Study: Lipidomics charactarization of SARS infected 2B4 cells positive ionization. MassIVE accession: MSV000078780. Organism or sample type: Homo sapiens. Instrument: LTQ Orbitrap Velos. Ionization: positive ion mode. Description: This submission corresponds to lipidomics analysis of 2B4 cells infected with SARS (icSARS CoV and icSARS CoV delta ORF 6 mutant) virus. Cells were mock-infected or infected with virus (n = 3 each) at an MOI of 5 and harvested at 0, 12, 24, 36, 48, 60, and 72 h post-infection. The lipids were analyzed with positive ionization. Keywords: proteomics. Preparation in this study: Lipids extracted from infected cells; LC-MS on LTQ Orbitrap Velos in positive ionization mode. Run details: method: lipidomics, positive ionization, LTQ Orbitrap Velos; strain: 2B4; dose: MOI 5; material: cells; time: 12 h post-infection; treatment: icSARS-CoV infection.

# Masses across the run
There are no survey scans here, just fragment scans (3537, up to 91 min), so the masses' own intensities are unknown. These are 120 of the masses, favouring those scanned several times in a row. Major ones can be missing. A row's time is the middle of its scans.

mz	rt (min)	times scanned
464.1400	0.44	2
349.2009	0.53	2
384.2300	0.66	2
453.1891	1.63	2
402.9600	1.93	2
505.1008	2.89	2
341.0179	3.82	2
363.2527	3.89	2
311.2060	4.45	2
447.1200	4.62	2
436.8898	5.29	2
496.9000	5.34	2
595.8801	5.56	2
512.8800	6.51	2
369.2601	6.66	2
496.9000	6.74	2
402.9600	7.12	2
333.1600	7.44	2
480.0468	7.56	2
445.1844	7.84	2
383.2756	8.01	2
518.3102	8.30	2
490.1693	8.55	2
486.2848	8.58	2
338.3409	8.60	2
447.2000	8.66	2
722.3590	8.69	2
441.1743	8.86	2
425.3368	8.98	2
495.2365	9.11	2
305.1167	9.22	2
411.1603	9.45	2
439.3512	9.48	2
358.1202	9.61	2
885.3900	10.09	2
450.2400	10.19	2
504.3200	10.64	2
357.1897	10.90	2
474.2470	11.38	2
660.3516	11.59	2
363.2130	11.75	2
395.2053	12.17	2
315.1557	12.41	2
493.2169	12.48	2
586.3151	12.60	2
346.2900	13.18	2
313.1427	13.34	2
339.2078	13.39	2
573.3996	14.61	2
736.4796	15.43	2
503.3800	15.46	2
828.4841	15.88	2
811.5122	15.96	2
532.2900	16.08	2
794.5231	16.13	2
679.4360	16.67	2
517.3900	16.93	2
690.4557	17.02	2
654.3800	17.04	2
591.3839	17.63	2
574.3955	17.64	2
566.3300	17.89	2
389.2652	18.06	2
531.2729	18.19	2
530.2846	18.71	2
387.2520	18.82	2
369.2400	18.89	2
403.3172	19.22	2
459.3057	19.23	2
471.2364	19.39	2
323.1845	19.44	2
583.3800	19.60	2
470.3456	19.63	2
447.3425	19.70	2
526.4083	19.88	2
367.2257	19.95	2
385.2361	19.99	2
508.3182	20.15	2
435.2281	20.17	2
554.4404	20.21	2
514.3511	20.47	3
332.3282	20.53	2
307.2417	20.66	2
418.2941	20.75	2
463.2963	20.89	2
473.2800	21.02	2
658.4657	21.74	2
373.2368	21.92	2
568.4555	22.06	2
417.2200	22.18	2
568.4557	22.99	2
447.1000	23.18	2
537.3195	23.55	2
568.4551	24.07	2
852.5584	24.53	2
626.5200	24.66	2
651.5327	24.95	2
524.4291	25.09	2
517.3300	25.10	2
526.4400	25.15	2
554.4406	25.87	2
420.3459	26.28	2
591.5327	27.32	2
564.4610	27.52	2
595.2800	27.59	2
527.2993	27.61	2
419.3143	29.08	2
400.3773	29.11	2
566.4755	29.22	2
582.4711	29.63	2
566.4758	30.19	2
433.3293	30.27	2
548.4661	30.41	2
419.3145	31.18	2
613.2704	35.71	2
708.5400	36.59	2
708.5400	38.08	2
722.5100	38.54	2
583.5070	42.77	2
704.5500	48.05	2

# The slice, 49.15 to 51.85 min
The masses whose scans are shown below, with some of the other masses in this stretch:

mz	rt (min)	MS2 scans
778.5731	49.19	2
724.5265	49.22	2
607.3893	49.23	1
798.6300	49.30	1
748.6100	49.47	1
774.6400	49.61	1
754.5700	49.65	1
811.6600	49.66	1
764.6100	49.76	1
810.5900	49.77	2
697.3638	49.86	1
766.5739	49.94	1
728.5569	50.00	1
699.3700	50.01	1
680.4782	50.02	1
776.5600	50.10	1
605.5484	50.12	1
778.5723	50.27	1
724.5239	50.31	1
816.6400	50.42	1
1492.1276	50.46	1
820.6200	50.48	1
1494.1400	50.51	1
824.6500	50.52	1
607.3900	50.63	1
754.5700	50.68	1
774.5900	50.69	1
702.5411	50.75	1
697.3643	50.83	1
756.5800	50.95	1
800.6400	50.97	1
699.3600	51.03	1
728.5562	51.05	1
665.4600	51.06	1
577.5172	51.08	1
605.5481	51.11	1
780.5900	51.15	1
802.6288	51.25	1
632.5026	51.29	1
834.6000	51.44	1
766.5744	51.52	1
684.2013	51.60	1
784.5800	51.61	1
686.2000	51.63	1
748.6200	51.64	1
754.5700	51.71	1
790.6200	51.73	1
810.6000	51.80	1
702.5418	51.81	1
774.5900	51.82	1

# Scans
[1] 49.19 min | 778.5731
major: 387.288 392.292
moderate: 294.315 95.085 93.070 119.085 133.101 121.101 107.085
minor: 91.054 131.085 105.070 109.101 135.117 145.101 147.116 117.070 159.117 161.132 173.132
Ion formula C45H81NO7P+; adduct and structure open. (p = 1.00). Class: Glycerophospholipids.
Annotated peaks: 91.054 = C7H7+; 93.070 = C7H9+; 95.085 = C7H11+; 105.070 = C8H9+; 107.085 = C8H11+; 109.101 = C8H13+; 119.085 = C9H11+; 121.101 = C9H13+; 131.085 = C10H11+; 133.101 = C10H13+; 294.315 = C20H40N+; 387.288 = C25H39O3+

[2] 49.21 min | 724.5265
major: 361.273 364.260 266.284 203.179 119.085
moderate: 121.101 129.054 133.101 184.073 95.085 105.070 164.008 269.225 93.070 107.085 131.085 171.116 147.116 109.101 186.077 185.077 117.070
Ion formula C41H75NO7P+; adduct and structure open. (p = 1.00). Class: Glycerophospholipids.
Annotated peaks: 93.070 = C7H9+; 95.085 = C7H11+; 105.070 = C8H9+; 107.085 = C8H11+; 109.101 = C8H13+; 117.070 = C9H9+; 119.085 = C9H11+; 121.101 = C9H13+; 129.054 = C6H9O3+; 131.085 = C10H11+; 133.101 = C10H13+; 147.116 = C11H15+; 171.116 = C13H15+; 184.073 = C5H15NO4P+; 203.179 = C15H23+; 266.284 = C18H36N+; 269.225 = C20H29+; 361.273 = C23H37O3+; 364.260 = C18H39NO4P+

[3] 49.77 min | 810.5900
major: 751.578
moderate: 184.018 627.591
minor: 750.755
Best ion formula, uncertain: C46H83NO8P+. What was isolated is the M+2 isotope of that ion.

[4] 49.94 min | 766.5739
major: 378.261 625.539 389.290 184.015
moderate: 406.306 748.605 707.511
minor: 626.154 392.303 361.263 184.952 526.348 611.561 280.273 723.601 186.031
Best ion formula, uncertain: C44H81NO7P+. This scan alone may not settle the call.

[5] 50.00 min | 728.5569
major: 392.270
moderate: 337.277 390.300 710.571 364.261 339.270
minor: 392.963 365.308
Ion formula C41H79NO7P+; adduct and structure open. (p = 0.96). Class: Glycerophospholipids.
Annotated peaks: 337.277 = C24H35N+•; 339.270 = C24H35O+; 390.300 = C24H40NO3+

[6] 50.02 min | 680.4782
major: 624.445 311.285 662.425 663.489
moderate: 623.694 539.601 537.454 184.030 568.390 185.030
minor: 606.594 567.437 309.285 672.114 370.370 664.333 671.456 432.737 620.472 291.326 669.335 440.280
Best ion formula, uncertain: C42H67NO4P+. Another ion of the same compound would help confirm this. Some main peaks are unassigned, so the spectrum may be mixed.

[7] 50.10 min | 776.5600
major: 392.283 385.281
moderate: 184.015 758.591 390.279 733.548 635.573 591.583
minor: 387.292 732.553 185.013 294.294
Best ion formula, uncertain: C45H79NO7P+. (p = 0.78).
Annotated peaks: 184.015 = C7H7NO3P+; 591.583 = C43H75+; 635.573 = C44H75O2+; 733.548 = C44H78O6P+

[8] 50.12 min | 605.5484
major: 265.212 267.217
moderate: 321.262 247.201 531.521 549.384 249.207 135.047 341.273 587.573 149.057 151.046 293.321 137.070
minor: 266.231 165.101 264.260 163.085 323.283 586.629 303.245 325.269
Best ion formula, uncertain: C39H73O4+.

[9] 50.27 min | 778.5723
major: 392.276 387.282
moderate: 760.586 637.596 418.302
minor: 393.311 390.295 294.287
Ion formula C45H81NO7P+; adduct and structure open. This scan alone may not settle the call.

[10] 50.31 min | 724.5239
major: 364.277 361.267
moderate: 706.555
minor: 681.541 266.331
Best ion formula, uncertain: C41H75NO7P+. (p = 0.84) Class: Glycerophospholipids.

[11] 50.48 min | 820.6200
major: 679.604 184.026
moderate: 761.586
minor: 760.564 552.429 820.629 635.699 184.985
Best ion formula, uncertain: C48H87NO7P+. (p = 0.83). Class: Glycerophospholipids.
Annotated peaks: 679.604 = C46H79O3+; 761.586 = C46H82O6P+; 820.629 = C48H87NO7P+ (precursor)

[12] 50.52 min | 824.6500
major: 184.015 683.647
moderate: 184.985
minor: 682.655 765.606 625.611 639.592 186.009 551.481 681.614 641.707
Best ion formula, uncertain: C48H91NO7P+. This scan alone may not settle the call. (p = 0.82).
Annotated peaks: 184.015 = C7H7NO3P+; 184.985 = C3H6O7P+; 683.647 = C43H88O3P+

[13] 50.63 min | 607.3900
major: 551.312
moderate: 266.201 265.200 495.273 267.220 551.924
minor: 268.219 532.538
Best ion formula, uncertain: C38H56O4P+. This scan alone may not settle the call. Some main peaks are unassigned, so the spectrum may be mixed.

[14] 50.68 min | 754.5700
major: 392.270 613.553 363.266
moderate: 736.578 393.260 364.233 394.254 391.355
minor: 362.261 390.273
Likely formula C43H80NO7P ([M+H]+, ion C43H81NO7P+). (p = 0.82). Class: Glycerophospholipids. This scan alone may not settle the call.
Annotated peaks: 391.355 = C26H47O2+; 613.553 = C41H73O3+

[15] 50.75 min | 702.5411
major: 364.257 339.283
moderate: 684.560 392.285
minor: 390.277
Ion formula C39H77NO7P+; adduct and structure open. This scan alone may not settle the call. Some main peaks are unassigned, so the spectrum may be mixed.

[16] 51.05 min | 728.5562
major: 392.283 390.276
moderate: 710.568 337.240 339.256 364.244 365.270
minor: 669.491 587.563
Best ion formula, uncertain: C41H79NO7P+. (p = 0.66).
Annotated peaks: 337.240 = C23H31NO+•; 339.256 = C23H33NO+•; 365.270 = C22H37O4+; 390.276 = C20H41NO4P+

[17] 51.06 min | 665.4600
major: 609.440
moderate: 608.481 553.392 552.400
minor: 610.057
Tentatively Tris(2,4-di-tert-butylphenyl)phosphate, CC(C)(C)c1ccc(OP(=O)(Oc2ccc(C(C)(C)C)cc2C(C)(C)C)Oc2ccc(C(C)(C)C)cc2C(C)(C)C)c(C(C)(C)C)c1 (C42H63O4P, [M+H]+). What was isolated is the M+2 isotope of that ion. (p = 0.51)

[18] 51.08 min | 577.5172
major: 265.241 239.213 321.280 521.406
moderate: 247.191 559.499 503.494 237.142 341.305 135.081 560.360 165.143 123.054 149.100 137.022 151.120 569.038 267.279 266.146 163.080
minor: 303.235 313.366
Ion formula C37H69O4+; adduct and structure open. This scan alone may not settle the call.

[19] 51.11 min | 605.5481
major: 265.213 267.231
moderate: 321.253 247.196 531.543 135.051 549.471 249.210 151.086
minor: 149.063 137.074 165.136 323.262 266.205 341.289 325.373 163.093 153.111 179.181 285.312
Best ion formula, uncertain: C39H73O4+. This scan alone may not settle the call.

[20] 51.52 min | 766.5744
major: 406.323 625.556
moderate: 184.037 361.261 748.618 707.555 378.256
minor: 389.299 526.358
Best ion formula, uncertain: C44H81NO7P+. This scan alone may not settle the call. (p = 0.66).
Annotated peaks: 184.037 = C4H11NO5P+; 361.261 = C22H35NO3+•; 625.556 = C42H73O3+

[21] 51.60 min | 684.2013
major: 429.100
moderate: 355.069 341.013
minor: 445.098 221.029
Reads as siloxane background ion. This scan alone may not settle the call. (p = 0.93)

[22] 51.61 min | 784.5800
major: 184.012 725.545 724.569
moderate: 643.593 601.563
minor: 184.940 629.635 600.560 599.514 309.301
Best ion formula, uncertain: C44H83NO8P+. This scan alone may not settle the call. (p = 0.81).
Annotated peaks: 725.545 = C42H78O7P+

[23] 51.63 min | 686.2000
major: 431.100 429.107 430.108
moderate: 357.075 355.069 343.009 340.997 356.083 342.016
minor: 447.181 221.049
Reads as siloxane background ion. This scan alone may not settle the call. (p = 0.93)

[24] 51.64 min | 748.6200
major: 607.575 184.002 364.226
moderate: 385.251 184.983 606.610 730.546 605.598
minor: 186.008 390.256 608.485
Best ion formula, uncertain: C42H87NO7P+. This scan alone may not settle the call.

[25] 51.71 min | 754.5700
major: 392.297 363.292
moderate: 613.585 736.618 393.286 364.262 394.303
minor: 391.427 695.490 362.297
Best ion formula, uncertain: C43H81NO7P+. (p = 0.75).
Annotated peaks: 363.292 = C26H37N+•; 391.427 = C28H55+; 392.297 = C27H38NO+

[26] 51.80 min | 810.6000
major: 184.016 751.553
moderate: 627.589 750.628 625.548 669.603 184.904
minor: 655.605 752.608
Likely formula C46H84NO8P ([M+H]+, ion C46H85NO8P+). (p = 0.74).
Annotated peaks: 184.016 = C7H7NO3P+; 627.589 = C39H79O5+; 655.605 = C44H79O3+; 751.553 = C43H78NO7P+•

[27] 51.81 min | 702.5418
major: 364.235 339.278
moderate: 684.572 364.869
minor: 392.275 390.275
Formula candidates: C39H77NO7P+, score 0.36.

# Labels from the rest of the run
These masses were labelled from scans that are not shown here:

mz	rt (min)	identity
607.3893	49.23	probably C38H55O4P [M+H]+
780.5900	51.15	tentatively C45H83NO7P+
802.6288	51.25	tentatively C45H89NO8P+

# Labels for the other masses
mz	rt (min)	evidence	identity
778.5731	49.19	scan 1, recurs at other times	C45H81NO7P+ (perhaps background, or a peak's tail)
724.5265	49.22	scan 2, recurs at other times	C41H75NO7P+ (perhaps background, or a peak's tail)
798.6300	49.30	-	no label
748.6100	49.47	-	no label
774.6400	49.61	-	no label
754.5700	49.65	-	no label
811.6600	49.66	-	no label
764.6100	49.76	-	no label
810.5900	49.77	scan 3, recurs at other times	perhaps an isotope peak of C46H83NO8P+ (perhaps background, or a peak's tail)
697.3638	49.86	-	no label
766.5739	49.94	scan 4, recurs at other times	tentatively C44H81NO7P+ (perhaps background, or a peak's tail)
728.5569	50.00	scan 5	C41H79NO7P+
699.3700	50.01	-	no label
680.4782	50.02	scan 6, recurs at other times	tentatively C42H67NO4P+ (the spectrum may be mixed) (perhaps background, or a peak's tail)
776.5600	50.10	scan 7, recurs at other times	tentatively C45H79NO7P+ (perhaps background, or a peak's tail)
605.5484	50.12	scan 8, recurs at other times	tentatively C39H73O4+ (perhaps background, or a peak's tail)
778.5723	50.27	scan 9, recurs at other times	probably C45H81NO7P+ (perhaps background, or a peak's tail)
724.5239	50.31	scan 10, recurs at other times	tentatively C41H75NO7P+ (perhaps background, or a peak's tail)
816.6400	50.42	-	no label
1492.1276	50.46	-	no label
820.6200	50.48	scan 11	tentatively C48H87NO7P+
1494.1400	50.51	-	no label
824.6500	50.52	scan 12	tentatively C48H91NO7P+
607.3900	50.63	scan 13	tentatively C38H56O4P+ (the spectrum may be mixed)
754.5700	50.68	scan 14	probably C43H80NO7P [M+H]+
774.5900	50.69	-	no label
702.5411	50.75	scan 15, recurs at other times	probably C39H77NO7P+ (the spectrum may be mixed) (perhaps background, or a peak's tail)
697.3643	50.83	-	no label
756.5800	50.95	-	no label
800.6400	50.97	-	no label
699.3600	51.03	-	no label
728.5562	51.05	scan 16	tentatively C41H79NO7P+
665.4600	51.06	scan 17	perhaps an isotope peak of C42H64O4P+
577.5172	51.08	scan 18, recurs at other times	probably C37H69O4+ (perhaps background, or a peak's tail)
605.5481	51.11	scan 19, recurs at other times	tentatively C39H73O4+ (perhaps background, or a peak's tail)
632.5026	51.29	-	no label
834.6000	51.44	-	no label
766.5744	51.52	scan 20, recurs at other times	tentatively C44H81NO7P+ (perhaps background, or a peak's tail)
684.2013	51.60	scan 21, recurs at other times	probably a siloxane background ion (perhaps background, or a peak's tail)
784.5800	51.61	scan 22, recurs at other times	tentatively C44H83NO8P+ (perhaps background, or a peak's tail)
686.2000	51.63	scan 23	probably a siloxane background ion
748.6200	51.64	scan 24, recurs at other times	tentatively C42H87NO7P+ (perhaps background, or a peak's tail)
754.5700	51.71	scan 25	tentatively C43H81NO7P+
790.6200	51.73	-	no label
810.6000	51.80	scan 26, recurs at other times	probably C46H84NO8P [M+H]+ (perhaps background, or a peak's tail)
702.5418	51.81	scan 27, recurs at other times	no label (perhaps background, or a peak's tail)
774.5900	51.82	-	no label